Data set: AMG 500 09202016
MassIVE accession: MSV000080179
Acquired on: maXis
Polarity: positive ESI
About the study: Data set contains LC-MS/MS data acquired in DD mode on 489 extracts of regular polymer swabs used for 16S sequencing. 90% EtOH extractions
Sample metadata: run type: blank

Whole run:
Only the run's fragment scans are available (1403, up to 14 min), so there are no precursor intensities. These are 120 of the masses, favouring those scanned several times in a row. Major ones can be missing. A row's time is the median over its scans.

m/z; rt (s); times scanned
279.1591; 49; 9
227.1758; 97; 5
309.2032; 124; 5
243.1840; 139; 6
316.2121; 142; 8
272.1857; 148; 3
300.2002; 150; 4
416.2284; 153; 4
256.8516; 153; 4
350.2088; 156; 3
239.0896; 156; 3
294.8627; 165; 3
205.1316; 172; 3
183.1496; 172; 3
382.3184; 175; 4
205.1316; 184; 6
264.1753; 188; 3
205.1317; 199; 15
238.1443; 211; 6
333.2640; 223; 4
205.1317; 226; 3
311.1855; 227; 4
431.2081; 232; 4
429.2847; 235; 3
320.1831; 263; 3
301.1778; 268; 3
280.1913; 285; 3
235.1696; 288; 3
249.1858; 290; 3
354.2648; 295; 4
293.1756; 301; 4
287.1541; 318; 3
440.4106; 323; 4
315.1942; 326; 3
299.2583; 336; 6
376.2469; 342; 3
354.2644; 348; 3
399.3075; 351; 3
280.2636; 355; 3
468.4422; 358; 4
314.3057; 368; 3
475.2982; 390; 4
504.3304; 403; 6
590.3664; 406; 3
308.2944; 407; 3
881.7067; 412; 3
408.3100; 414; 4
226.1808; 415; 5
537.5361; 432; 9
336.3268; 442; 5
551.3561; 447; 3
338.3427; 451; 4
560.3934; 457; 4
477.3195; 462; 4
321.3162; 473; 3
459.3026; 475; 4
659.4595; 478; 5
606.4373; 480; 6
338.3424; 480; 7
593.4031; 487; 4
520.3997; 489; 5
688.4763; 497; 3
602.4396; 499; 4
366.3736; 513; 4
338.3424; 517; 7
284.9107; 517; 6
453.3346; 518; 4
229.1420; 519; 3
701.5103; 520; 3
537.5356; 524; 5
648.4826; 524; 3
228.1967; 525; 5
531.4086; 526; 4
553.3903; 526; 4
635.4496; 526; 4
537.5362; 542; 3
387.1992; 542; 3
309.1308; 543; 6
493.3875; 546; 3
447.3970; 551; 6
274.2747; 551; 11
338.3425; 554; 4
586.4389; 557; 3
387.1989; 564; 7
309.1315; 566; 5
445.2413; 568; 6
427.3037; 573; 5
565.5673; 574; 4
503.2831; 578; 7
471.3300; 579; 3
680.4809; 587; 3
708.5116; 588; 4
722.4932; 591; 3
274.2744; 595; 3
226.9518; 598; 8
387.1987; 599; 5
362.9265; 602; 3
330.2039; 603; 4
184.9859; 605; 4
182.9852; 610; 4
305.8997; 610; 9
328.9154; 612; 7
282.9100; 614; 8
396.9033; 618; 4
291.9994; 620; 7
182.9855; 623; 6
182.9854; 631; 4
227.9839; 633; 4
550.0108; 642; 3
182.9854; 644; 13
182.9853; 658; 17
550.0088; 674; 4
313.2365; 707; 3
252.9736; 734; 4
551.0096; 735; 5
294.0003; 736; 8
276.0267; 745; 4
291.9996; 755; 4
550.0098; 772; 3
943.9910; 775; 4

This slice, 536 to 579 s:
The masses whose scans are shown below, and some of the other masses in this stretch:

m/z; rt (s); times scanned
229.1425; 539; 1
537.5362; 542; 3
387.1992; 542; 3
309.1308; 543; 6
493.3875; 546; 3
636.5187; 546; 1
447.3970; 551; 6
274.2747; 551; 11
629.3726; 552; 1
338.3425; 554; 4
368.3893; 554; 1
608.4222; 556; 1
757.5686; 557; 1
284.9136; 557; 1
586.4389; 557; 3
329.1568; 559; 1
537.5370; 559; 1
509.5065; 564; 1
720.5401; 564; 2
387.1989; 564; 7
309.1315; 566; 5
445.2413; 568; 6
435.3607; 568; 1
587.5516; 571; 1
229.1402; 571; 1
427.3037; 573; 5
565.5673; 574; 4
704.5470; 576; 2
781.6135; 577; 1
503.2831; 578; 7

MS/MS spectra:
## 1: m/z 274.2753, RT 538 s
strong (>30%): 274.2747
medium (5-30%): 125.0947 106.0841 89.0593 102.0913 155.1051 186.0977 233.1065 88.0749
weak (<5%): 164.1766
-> Fragment formulas: 102.0913 C5H12NO+, 88.0749 C4H10NO+. Ion formula probably C16H36NO2+.

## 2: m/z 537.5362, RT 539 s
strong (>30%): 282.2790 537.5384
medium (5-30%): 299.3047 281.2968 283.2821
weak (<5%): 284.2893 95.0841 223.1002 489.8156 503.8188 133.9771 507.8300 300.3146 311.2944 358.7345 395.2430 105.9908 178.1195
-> Tentatively N-[2-(hexadecanoylamino)ethyl]hexadecanamide, CCCCCCCCCCCCCCCC(=O)NCCNC(=O)CCCCCCCCCCCCCCC or a related isomer (C34H68N2O2, [M+H]+). (p = 0.51).
Candidates for C34H68N2O2 [M+H]+, with the chance of each: N-[2-(hexadecanoylamino)ethyl]hexadecanamide, CCCCCCCCCCCCCCCC(=O)NCCNC(=O)CCCCCCCCCCCCCCC: 47%; not listed: 53%

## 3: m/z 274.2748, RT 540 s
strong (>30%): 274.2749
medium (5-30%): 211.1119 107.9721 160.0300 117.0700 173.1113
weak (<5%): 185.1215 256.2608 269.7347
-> Ion formula probably C16H36NO2+.

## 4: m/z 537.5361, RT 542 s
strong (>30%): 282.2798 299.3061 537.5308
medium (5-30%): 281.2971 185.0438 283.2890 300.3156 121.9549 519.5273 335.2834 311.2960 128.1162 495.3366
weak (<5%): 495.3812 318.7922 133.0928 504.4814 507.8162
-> Assigned product ions: 299.3061 C18H39N2O+, 282.2798 C18H36NO+. Likely formula C34H68N2O2 ([M+H]+, ion C34H69N2O2+). (p = 0.84).
Candidates for C34H68N2O2 [M+H]+, with the chance of each: N-[2-(hexadecanoylamino)ethyl]hexadecanamide, CCCCCCCCCCCCCCCC(=O)NCCNC(=O)CCCCCCCCCCCCCCC: 29%; 2-hexyl-N-[2-(2-hexyldecanoylamino)ethyl]decanamide, CCCCCCCCC(CCCCCC)C(=O)NCCNC(=O)C(CCCCCC)CCCCCCCC: 8%; not listed: 63%

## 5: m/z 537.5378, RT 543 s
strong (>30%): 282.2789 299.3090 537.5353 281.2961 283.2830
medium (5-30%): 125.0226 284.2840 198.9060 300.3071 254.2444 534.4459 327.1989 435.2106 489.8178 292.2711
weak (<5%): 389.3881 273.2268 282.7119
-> Likely formula C34H68N2O2 ([M+H]+, ion C34H69N2O2+). A better scan would help confirm this. (p = 0.79).
Candidates for C34H68N2O2 [M+H]+, with the chance of each: N-[2-(hexadecanoylamino)ethyl]hexadecanamide, CCCCCCCCCCCCCCCC(=O)NCCNC(=O)CCCCCCCCCCCCCCC: 24%; 2-hexyl-N-[2-(2-hexyldecanoylamino)ethyl]decanamide, CCCCCCCCC(CCCCCC)C(=O)NCCNC(=O)C(CCCCCC)CCCCCCCC: 6%; not listed: 70%

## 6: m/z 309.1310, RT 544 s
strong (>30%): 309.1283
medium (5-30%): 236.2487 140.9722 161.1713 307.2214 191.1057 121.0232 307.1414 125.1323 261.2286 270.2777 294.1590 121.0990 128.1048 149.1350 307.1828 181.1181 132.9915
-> Small ions: 125.1323 C9H17+. No formula scored well. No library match.

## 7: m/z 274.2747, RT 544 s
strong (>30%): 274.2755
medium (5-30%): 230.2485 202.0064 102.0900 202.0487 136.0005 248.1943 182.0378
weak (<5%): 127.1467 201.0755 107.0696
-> Ion formula C16H36NO2+; adduct and structure open.

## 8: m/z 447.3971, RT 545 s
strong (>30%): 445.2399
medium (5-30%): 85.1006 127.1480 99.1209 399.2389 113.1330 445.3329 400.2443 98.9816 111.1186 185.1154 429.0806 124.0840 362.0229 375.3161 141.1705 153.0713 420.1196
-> Small ions: 127.1480 C9H19+, 113.1330 C8H17+, 85.1006 C6H13+. No formula scored well. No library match.

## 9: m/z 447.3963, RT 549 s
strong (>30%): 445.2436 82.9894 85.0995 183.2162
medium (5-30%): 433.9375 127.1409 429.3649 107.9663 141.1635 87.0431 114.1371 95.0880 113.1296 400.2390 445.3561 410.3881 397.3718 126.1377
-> Small ions: 141.1635 C10H21+, 87.0431 C4H7O2+. No formula scored well. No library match.

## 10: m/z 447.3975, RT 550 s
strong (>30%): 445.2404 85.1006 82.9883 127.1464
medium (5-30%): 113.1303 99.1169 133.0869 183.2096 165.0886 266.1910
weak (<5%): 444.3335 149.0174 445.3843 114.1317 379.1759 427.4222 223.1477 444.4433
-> Small ions: 99.1169 C7H15+, 85.1006 C6H13+. No formula scored well. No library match.

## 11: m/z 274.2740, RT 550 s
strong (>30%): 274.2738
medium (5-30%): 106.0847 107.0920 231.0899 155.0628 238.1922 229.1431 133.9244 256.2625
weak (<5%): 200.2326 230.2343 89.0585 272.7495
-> Neutral losses: H2O to 256.2625. Ion formula C16H36NO2+; adduct and structure open.

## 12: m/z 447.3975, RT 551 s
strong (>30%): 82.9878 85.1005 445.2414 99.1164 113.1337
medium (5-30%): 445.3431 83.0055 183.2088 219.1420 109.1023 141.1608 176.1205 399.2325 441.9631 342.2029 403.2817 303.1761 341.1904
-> Small ions: 99.1164 C7H15+, 85.1005 C6H13+. No formula scored well. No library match.

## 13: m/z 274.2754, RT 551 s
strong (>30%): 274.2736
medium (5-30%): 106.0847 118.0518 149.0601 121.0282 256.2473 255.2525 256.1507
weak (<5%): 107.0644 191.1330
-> Ion formula C16H36NO2+; adduct and structure open. A better scan would help confirm this.

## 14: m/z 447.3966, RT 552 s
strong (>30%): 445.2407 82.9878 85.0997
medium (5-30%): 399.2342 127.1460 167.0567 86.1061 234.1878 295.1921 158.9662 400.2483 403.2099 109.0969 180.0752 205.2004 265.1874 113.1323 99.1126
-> Ion formula probably C26H56O3P+. Much of the strong signal is not assigned to this ion.

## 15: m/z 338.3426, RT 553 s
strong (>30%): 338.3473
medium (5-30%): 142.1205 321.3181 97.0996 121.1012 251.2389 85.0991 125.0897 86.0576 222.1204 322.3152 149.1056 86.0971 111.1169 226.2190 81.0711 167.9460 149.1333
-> Small ions: 121.1012 C9H13+, 111.1169 C8H15+, 86.0971 C5H12N+. Commonly read as 86.0971 (leucine or isoleucine immonium), though other structures fit. No formula scored well. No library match.

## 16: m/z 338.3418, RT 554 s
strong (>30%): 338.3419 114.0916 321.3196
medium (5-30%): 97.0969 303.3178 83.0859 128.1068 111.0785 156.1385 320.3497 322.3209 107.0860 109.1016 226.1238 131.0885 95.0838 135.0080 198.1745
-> Fragments: 114.0916 C6H12NO+, 83.0859 C6H11+. Probably FA 22:1 amide, C22H43NO, as [M+H]+.

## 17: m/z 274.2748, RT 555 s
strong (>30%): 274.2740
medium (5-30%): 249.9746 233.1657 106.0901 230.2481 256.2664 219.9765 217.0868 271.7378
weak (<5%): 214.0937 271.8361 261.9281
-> Ion formula probably C16H36NO2+.

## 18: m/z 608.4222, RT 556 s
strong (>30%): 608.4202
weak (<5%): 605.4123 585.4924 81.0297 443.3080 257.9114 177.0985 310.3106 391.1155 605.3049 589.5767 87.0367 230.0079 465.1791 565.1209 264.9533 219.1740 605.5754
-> Ion formula probably C36H60NNaO3P+. This ion alone may not settle the call.

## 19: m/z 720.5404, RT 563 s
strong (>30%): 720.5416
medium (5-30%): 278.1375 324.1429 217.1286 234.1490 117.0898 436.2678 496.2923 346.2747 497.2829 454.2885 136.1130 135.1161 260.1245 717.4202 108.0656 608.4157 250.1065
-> Small ions: 135.1161 C10H15+, 108.0656 C3H10NO3+. No formula scored well. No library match.

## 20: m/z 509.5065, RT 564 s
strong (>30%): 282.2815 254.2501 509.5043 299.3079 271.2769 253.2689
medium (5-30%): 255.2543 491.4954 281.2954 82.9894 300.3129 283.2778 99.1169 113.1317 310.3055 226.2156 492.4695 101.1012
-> Neutral losses: H2O to 491.4954. Small ions: 113.1317 C8H17+, 99.1169 C7H15+. No formula scored well. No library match.

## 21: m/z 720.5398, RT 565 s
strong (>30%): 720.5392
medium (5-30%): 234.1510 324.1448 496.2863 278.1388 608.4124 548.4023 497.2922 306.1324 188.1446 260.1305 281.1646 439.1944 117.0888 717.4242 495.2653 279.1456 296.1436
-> No formula scored well. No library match.

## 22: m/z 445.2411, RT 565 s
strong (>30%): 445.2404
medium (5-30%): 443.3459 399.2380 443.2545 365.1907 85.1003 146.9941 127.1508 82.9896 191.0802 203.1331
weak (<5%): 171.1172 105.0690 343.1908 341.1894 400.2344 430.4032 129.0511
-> Small ions: 171.1172 C13H15+, 105.0690 C8H9+, 85.1003 C6H13+. No formula scored well. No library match.

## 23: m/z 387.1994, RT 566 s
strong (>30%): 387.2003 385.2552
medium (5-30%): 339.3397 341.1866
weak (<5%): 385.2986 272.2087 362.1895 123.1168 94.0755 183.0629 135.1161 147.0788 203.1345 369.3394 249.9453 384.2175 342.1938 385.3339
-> Small ions: 135.1161 C10H15+, 123.1168 C9H15+. No formula scored well. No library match.

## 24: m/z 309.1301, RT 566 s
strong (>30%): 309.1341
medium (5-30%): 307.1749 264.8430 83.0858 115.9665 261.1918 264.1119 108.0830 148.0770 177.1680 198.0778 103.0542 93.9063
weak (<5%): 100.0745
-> Small ions: 103.0542 C8H7+, 83.0858 C6H11+. No formula scored well. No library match.

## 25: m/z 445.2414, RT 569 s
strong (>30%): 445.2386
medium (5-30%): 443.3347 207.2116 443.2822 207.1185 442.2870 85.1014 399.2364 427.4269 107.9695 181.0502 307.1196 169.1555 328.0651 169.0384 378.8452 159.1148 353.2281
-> Neutral losses: CH2O2 to 399.2364. Small ions: 85.1014 C6H13+. No formula scored well. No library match.

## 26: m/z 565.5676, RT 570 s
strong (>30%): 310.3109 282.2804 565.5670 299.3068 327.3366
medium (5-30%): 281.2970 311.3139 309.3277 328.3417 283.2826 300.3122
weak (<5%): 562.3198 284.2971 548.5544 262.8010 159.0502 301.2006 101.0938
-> Peaks explained: 310.3109 C20H40NO+, 299.3068 C18H39N2O+, 282.2804 C18H36NO+. [M+H]+ of C36H72N2O2; probably N-[2-(hexadecanoylamino)ethyl]octadecanamide, CCCCCCCCCCCCCCCCCC(=O)NCCNC(=O)CCCCCCCCCCCCCCC or a near isomer. (p = 0.72)

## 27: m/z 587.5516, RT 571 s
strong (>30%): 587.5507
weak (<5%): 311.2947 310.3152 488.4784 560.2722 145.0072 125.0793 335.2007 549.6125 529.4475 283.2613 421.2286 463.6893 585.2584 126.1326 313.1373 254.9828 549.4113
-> Appears at about the same time as scan 26, and the two masses fit one molecule, C36H72N2O2, as [M+H]+ there and [M+Na]+ here. That would make the ion C36H72N2NaO2+.

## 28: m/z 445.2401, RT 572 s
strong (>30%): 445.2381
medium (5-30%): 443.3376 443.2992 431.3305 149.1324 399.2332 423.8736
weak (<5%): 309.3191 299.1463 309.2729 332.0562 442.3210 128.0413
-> Neutral losses: CH2O2 to 399.2332. Small ions: 149.1324 C11H17+. No formula scored well. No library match.

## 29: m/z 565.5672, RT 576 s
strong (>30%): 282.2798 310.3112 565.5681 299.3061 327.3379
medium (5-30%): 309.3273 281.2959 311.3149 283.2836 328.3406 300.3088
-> Fragments: 327.3379 C20H43N2O+, 310.3112 C20H40NO+, 309.3273 C20H41N2+, 299.3061 C18H39N2O+, 282.2798 C18H36NO+, 281.2959 C18H37N2+. [M+H]+ of C36H72N2O2; probably N-[2-(hexadecanoylamino)ethyl]octadecanamide, CCCCCCCCCCCCCCCCCC(=O)NCCNC(=O)CCCCCCCCCCCCCCC or a near isomer. (p = 0.73)

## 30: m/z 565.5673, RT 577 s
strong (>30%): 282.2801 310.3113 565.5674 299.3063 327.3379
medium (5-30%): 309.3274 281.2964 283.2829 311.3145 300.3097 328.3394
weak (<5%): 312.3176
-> Fragments: 310.3113 C20H40NO+, 299.3063 C18H39N2O+, 282.2801 C18H36NO+. [M+H]+ of C36H72N2O2; probably N-[2-(hexadecanoylamino)ethyl]octadecanamide, CCCCCCCCCCCCCCCCCC(=O)NCCNC(=O)CCCCCCCCCCCCCCC or a near isomer. (p = 0.73)

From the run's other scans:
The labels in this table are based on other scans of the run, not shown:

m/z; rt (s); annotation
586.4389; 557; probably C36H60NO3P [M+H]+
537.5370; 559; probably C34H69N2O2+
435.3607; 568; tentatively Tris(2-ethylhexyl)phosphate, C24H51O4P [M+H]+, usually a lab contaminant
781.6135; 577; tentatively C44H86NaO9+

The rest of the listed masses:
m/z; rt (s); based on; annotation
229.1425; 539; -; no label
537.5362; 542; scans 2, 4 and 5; tentatively N-[2-(hexadecanoylamino)ethyl]hexadecanamide or an isomer, C34H68N2O2 [M+H]+, usually a lab contaminant
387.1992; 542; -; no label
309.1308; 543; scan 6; no label
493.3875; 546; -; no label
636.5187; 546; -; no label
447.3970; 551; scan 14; tentatively C26H56O3P+ (the spectrum may be mixed)
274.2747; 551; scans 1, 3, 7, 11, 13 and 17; tentatively C16H36NO2+
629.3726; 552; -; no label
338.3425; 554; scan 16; likely FA 22:1 amide, C22H43NO [M+H]+, usually a lab contaminant
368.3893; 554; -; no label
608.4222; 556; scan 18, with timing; probably [M+Na]+ of the molecule that gives 586.4389 (C36H60NO3P)
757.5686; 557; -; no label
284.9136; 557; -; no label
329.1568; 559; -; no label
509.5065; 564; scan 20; no label
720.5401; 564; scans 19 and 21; no label
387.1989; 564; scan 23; no label
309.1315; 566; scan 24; no label
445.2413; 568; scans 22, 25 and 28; no label
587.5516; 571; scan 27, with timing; probably [M+Na]+ of the molecule that gives 565.5673 (likely N-[2-(hexadecanoylamino)ethyl]octadecanamide or an isomer), usually a lab contaminant
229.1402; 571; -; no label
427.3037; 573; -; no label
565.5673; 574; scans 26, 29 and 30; likely N-[2-(hexadecanoylamino)ethyl]octadecanamide or an isomer, C36H72N2O2 [M+H]+, usually a lab contaminant
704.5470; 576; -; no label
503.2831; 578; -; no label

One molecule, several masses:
- At 557 s, 2 masses probably come from one molecule, C36H60NO3P: 586.4389 [M+H]+ and 608.4222 [M+Na]+.
- At 574 s, 2 masses probably come from one molecule, likely N-[2-(hexadecanoylamino)ethyl]octadecanamide or an isomer (C36H72N2O2), usually a lab contaminant: 565.5673 [M+H]+ and 587.5516 [M+Na]+.